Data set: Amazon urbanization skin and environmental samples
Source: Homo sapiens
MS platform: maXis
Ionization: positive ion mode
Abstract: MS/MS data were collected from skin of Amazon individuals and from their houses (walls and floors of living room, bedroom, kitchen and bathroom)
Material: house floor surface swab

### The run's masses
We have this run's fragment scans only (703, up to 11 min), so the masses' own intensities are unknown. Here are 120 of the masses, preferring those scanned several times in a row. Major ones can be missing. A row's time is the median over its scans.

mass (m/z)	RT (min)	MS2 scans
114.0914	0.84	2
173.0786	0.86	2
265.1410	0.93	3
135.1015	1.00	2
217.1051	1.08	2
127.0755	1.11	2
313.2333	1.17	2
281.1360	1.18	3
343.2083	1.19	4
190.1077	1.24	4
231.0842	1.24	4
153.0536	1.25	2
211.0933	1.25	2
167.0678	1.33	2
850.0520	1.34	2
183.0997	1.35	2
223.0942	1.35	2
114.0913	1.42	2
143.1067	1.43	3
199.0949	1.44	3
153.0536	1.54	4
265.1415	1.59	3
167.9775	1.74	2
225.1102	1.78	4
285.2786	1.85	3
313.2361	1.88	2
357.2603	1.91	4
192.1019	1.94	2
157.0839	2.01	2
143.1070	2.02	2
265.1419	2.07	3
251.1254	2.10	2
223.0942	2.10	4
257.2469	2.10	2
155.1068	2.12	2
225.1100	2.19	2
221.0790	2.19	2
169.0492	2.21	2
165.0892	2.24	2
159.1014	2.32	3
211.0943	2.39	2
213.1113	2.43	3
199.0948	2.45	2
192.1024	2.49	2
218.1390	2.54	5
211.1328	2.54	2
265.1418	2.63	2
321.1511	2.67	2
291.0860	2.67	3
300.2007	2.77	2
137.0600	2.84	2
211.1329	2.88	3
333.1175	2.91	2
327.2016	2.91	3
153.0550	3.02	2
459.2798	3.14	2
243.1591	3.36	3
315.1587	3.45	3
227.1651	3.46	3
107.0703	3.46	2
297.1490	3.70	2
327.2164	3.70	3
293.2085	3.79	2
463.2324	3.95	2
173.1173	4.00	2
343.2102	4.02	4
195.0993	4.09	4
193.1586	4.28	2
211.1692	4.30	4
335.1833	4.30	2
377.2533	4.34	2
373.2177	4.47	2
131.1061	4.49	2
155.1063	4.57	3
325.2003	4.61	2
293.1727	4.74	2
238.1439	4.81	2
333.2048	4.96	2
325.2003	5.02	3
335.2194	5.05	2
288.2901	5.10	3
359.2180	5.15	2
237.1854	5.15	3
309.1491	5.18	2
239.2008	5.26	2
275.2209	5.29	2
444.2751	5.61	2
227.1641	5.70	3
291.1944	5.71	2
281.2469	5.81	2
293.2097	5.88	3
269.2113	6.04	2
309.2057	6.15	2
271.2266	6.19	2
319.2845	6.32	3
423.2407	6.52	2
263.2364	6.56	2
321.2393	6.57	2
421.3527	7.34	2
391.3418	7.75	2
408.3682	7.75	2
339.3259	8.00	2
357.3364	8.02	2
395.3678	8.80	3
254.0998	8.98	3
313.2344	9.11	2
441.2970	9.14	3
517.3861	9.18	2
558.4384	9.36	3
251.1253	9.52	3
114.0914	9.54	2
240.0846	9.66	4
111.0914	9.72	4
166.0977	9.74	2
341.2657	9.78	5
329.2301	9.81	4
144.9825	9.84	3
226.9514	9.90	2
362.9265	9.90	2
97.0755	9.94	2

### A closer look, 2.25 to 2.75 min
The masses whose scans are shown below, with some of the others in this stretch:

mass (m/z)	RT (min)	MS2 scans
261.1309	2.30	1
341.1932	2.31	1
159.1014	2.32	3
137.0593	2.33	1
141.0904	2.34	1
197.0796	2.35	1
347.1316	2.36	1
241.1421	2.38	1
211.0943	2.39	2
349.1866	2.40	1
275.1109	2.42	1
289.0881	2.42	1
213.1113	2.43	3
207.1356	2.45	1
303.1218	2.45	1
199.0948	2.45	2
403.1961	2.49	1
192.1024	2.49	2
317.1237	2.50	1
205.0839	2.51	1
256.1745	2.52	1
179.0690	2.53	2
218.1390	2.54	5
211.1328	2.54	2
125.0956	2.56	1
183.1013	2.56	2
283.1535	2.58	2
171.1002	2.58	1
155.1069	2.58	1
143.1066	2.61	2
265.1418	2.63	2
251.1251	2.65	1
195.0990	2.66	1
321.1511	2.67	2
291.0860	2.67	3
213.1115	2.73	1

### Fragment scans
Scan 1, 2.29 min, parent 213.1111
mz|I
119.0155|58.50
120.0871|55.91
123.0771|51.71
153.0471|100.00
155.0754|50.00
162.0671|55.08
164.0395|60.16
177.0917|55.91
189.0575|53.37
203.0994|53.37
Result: Tentative composition C11H17O4+. A better scan would help confirm this. Much of the strong signal is not assigned to this ion.

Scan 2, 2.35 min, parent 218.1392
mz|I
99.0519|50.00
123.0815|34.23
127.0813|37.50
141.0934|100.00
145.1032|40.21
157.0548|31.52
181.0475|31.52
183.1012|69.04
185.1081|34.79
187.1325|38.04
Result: Tentative composition C10H20NO4+. Much of the strong signal is not assigned to this ion.

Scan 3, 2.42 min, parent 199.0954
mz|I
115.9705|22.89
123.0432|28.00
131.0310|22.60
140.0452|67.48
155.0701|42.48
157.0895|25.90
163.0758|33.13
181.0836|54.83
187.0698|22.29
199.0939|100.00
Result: Mass differences fit H2O to 181.0836. No formula scored well. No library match.

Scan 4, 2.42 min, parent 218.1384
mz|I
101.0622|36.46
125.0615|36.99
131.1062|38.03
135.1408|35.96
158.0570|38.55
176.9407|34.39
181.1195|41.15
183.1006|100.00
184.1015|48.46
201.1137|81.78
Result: Ion formula C10H20NO4+; adduct and structure open. Much of the strong signal is not assigned to this ion.

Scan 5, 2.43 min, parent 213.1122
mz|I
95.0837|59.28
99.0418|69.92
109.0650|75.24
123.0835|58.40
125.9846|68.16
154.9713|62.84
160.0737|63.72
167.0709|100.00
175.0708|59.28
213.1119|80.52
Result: Tentative composition C11H17O4+. Much of the strong signal is not assigned to this ion.

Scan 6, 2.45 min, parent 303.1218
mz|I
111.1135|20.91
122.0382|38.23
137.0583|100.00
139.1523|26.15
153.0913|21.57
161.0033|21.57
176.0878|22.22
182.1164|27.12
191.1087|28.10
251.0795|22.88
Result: Tentative composition C17H19O5+. A better scan would help confirm this. Much of the strong signal is not assigned to this ion.

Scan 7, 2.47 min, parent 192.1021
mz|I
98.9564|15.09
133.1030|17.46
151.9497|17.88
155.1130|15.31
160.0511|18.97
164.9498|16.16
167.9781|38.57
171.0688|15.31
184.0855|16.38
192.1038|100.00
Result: No formula scored well. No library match.

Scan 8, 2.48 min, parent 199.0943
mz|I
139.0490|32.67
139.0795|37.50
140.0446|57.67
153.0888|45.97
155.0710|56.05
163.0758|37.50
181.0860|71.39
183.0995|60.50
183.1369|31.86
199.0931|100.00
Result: Mass differences fit CH2O2 to 153.0888. Fragments with one fitting formula: 155.0710 C8H11O3+, 140.0446 C5H6N3O2+. No formula scored well. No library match.

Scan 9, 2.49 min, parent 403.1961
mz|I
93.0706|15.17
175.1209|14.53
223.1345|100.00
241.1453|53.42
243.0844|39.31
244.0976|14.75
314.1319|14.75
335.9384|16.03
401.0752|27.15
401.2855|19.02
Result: Mass differences fit C6H12O6 to 223.1345. Fragments with one fitting formula: 93.0706 C7H9+. No formula scored well. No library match.

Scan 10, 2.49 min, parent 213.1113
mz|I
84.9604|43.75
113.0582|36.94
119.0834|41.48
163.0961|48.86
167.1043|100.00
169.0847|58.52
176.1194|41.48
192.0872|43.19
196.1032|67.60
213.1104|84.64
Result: Tentative composition C11H17O4+. A better scan would help confirm this. Much of the strong signal is not assigned to this ion.

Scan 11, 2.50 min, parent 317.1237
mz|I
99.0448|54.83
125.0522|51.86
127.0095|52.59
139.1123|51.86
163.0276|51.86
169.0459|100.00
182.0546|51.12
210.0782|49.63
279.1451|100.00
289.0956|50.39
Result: Tentative composition C14H21O8+. A better scan would help confirm this. Much of the strong signal is not assigned to this ion.

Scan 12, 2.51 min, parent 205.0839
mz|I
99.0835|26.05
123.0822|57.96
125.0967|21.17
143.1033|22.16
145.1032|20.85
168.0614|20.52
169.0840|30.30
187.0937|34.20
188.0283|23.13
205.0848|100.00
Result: Tentative composition C10H14NaO3+. A better scan would help confirm this. Much of the strong signal is not assigned to this ion.

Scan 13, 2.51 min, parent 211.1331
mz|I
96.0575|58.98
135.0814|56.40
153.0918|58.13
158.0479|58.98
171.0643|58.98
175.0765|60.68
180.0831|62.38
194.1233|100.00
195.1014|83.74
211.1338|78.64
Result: Tentative composition C12H19O3+. Much of the strong signal is not assigned to this ion.

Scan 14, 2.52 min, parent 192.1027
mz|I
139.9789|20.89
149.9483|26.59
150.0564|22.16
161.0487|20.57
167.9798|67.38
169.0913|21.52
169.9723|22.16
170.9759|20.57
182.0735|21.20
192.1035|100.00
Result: Mass differences fit C3H6 to 150.0564. No formula scored well. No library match.

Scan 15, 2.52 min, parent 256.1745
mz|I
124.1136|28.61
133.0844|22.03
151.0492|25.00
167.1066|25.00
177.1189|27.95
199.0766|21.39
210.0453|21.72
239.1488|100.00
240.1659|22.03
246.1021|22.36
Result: Mass differences fit NH3 to 239.1488. No formula scored well. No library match.

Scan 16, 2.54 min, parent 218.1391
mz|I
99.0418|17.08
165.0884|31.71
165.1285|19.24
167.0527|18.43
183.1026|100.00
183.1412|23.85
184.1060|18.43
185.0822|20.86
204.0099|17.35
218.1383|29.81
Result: Ion formula C10H20NO4+; adduct and structure open. Much of the strong signal is not assigned to this ion.

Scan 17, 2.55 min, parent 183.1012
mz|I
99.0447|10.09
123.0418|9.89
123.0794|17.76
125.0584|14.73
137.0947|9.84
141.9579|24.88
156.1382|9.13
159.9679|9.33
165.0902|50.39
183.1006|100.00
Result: Ion formula C10H15O3+; adduct and structure open.

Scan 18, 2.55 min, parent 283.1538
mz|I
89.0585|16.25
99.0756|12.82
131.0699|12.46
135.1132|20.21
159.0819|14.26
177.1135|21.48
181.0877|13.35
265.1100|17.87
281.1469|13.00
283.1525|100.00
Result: Tentative composition C15H23O5+. A better scan would help confirm this. Much of the strong signal is not assigned to this ion.

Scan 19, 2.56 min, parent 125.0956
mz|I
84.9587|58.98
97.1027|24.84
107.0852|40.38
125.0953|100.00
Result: Tentative composition C8H13O+. A better scan would help confirm this.

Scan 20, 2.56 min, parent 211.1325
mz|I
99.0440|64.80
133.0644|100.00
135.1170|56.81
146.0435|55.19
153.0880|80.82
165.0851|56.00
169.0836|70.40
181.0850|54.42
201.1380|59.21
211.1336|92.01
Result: Tentative composition C12H19O3+. Much of the strong signal is not assigned to this ion.

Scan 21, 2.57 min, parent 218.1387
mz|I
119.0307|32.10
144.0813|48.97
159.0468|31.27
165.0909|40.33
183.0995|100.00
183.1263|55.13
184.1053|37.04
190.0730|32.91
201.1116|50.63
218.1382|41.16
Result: Tentative composition C10H20NO4+.

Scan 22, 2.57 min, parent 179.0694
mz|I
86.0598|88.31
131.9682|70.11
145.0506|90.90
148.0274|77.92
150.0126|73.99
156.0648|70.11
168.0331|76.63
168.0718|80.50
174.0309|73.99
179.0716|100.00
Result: Mass differences fit CH5N to 148.0274. Fragments with one fitting formula: 86.0598 C4H8NO+. No formula scored well. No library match.

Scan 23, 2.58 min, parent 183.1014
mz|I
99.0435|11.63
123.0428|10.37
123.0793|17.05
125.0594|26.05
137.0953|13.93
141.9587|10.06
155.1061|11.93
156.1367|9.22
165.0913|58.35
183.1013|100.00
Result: Likely formula C10H14O3 ([M+H]+, ion C10H15O3+). Confidence 0.89.
Assigned peaks:
m/z 183.1013 C10H15O3+ precursor
m/z 165.0913 C10H13O2+
m/z 155.1061 C9H15O2+
m/z 137.0953 C9H13O+
m/z 125.0594 C7H9O2+
m/z 123.0793 C8H11O+
m/z 99.0435 C5H7O2+

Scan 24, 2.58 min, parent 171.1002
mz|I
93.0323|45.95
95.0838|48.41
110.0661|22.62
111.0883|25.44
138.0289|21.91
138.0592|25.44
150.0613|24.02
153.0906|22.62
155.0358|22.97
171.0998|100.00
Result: Mass differences fit H2O to 153.0906. No formula scored well. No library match.

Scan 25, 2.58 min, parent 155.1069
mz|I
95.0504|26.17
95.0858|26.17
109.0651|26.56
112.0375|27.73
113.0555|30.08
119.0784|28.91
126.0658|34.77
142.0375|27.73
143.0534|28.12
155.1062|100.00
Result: Ion formula C9H15O2+; adduct and structure open. Much of the strong signal is not assigned to this ion.

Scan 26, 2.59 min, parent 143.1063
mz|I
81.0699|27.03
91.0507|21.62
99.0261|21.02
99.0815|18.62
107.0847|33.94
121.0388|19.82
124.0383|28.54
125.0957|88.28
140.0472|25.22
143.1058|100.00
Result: Likely formula C8H14O2 ([M+H]+, ion C8H15O2+).

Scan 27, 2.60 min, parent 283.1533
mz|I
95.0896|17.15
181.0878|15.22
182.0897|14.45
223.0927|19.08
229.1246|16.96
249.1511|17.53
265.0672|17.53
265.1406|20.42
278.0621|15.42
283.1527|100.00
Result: Tentative composition C15H23O5+. A better scan would help confirm this. Much of the strong signal is not assigned to this ion.

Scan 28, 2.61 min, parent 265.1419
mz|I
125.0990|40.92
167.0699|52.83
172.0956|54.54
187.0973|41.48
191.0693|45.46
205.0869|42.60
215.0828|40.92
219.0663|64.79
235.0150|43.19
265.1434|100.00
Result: Tentative composition C15H21O4+. A better scan would help confirm this. Much of the strong signal is not assigned to this ion.

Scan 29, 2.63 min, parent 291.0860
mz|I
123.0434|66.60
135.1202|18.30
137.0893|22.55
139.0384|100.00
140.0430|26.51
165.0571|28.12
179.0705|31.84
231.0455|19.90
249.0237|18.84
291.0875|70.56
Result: Likely formula C15H14O6 ([M+H]+, ion C15H15O6+). Much of the strong signal is not assigned to this ion.

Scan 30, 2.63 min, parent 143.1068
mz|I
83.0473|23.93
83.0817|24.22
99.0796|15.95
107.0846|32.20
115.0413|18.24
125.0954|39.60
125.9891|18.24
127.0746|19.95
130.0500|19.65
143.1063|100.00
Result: Ion formula C8H15O2+; adduct and structure open.

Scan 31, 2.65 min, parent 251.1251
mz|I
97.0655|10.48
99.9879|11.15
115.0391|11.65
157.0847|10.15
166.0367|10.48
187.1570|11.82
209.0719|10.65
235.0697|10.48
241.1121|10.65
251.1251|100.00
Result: Tentative composition C12H20NaO4+. A better scan would help confirm this.

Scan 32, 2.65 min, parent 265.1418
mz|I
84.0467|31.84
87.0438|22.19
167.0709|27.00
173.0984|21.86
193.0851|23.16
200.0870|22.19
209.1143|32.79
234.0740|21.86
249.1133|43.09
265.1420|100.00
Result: Tentative composition C15H21O4+. A better scan would help confirm this. Much of the strong signal is not assigned to this ion.

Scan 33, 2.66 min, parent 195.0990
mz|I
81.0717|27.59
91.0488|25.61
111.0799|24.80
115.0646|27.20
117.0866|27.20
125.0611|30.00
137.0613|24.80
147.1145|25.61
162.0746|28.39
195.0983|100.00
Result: No formula scored well. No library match.

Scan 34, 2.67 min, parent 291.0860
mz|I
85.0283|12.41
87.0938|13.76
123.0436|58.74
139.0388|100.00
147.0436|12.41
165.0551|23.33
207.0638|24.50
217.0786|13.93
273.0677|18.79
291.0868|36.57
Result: Tentatively epicatechin, Oc1cc(O)c2c(c1)OC(c1ccc(O)c(O)c1)C(O)C2 or a related isomer (C15H14O6, [M+H]+). Confidence 0.52. Class: Flavonoids.
Assigned peaks:
m/z 291.0868 C15H15O6+ precursor
m/z 207.0638 C11H11O4+
m/z 165.0551 C9H9O3+
m/z 147.0436 C9H7O2+
m/z 139.0388 C7H7O3+
m/z 123.0436 C7H7O2+
m/z 85.0283 C4H5O2+
Candidates for C15H14O6 [M+H]+, with the chance of each:
epicatechin, Oc1cc(O)c2c(c1)OC(c1ccc(O)c(O)c1)C(O)C2 0.32
Robinetinidol, Oc1ccc2c(c1)OC(c1cc(O)c(O)c(O)c1)C(O)C2 0.05
other 0.63

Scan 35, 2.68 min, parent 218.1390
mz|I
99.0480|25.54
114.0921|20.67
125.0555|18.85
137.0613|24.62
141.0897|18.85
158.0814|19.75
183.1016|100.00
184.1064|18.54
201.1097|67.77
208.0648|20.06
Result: Ion formula C10H20NO4+; adduct and structure open. Much of the strong signal is not assigned to this ion.

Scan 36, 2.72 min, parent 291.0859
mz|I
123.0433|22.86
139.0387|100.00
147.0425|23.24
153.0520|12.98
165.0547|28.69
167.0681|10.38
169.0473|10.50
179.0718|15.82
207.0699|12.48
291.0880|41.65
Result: Ion formula C15H15O6+; adduct and structure open. Confidence 1.00. Class: Flavonoids.
Assigned peaks:
m/z 291.0880 C15H15O6+ precursor
m/z 165.0547 C9H9O3+
m/z 139.0387 C7H7O3+
m/z 123.0433 C7H7O2+
Candidates for C15H14O6 [M+H]+, with the chance of each:
epicatechin, Oc1cc(O)c2c(c1)OC(c1ccc(O)c(O)c1)C(O)C2 0.24
3`,4,4`,5,7-Pentahydroxyflavan, Oc1cc(O)c2c(c1)OC(c1ccc(O)c(O)c1)CC2O 0.06
O=C1C=CC(C2Oc3cc(O)cc(O)c3CC2O)CC1=O 0.04
other 0.66

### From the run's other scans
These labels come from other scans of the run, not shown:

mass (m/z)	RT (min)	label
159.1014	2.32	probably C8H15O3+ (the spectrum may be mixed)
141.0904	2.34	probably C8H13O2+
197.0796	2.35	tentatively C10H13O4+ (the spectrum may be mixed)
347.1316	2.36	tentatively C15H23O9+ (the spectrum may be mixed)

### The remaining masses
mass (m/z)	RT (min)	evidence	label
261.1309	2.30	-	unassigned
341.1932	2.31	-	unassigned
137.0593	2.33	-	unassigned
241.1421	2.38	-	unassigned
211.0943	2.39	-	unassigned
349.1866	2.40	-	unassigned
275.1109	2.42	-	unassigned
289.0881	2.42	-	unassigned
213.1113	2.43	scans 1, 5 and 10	tentatively C11H17O4+ (the spectrum may be mixed)
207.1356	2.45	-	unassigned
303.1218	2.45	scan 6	tentatively C17H19O5+ (the spectrum may be mixed)
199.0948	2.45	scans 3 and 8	unassigned
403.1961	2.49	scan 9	unassigned
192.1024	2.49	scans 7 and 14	unassigned
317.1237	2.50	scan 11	tentatively C14H21O8+ (the spectrum may be mixed)
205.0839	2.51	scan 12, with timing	probably [M+Na]+ of the molecule that gives 183.1013 (C10H14O3)
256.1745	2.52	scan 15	unassigned
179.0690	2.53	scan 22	unassigned
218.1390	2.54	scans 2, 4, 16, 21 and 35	tentatively C10H20NO4+ (the spectrum may be mixed)
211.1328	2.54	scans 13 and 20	tentatively C12H19O3+ (the spectrum may be mixed)
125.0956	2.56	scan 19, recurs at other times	tentatively C8H13O+ (perhaps background, or a peak's tail)
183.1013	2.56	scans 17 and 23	probably C10H14O3 [M+H]+
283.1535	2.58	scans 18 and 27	tentatively C15H23O5+ (the spectrum may be mixed)
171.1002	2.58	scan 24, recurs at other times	unassigned (perhaps background, or a peak's tail)
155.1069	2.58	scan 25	probably C9H15O2+ (the spectrum may be mixed)
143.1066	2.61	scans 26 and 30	probably C8H14O2 [M+H]+
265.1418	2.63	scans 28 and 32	tentatively C15H21O4+ (the spectrum may be mixed)
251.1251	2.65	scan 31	tentatively C12H20NaO4+
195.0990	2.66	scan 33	unassigned
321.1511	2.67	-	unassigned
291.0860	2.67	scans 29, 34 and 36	tentatively epicatechin or an isomer, C15H14O6 [M+H]+
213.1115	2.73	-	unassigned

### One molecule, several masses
- At 2.56 min, 2 masses probably come from one molecule, C10H14O3: 183.1013 [M+H]+ and 205.0839 [M+Na]+.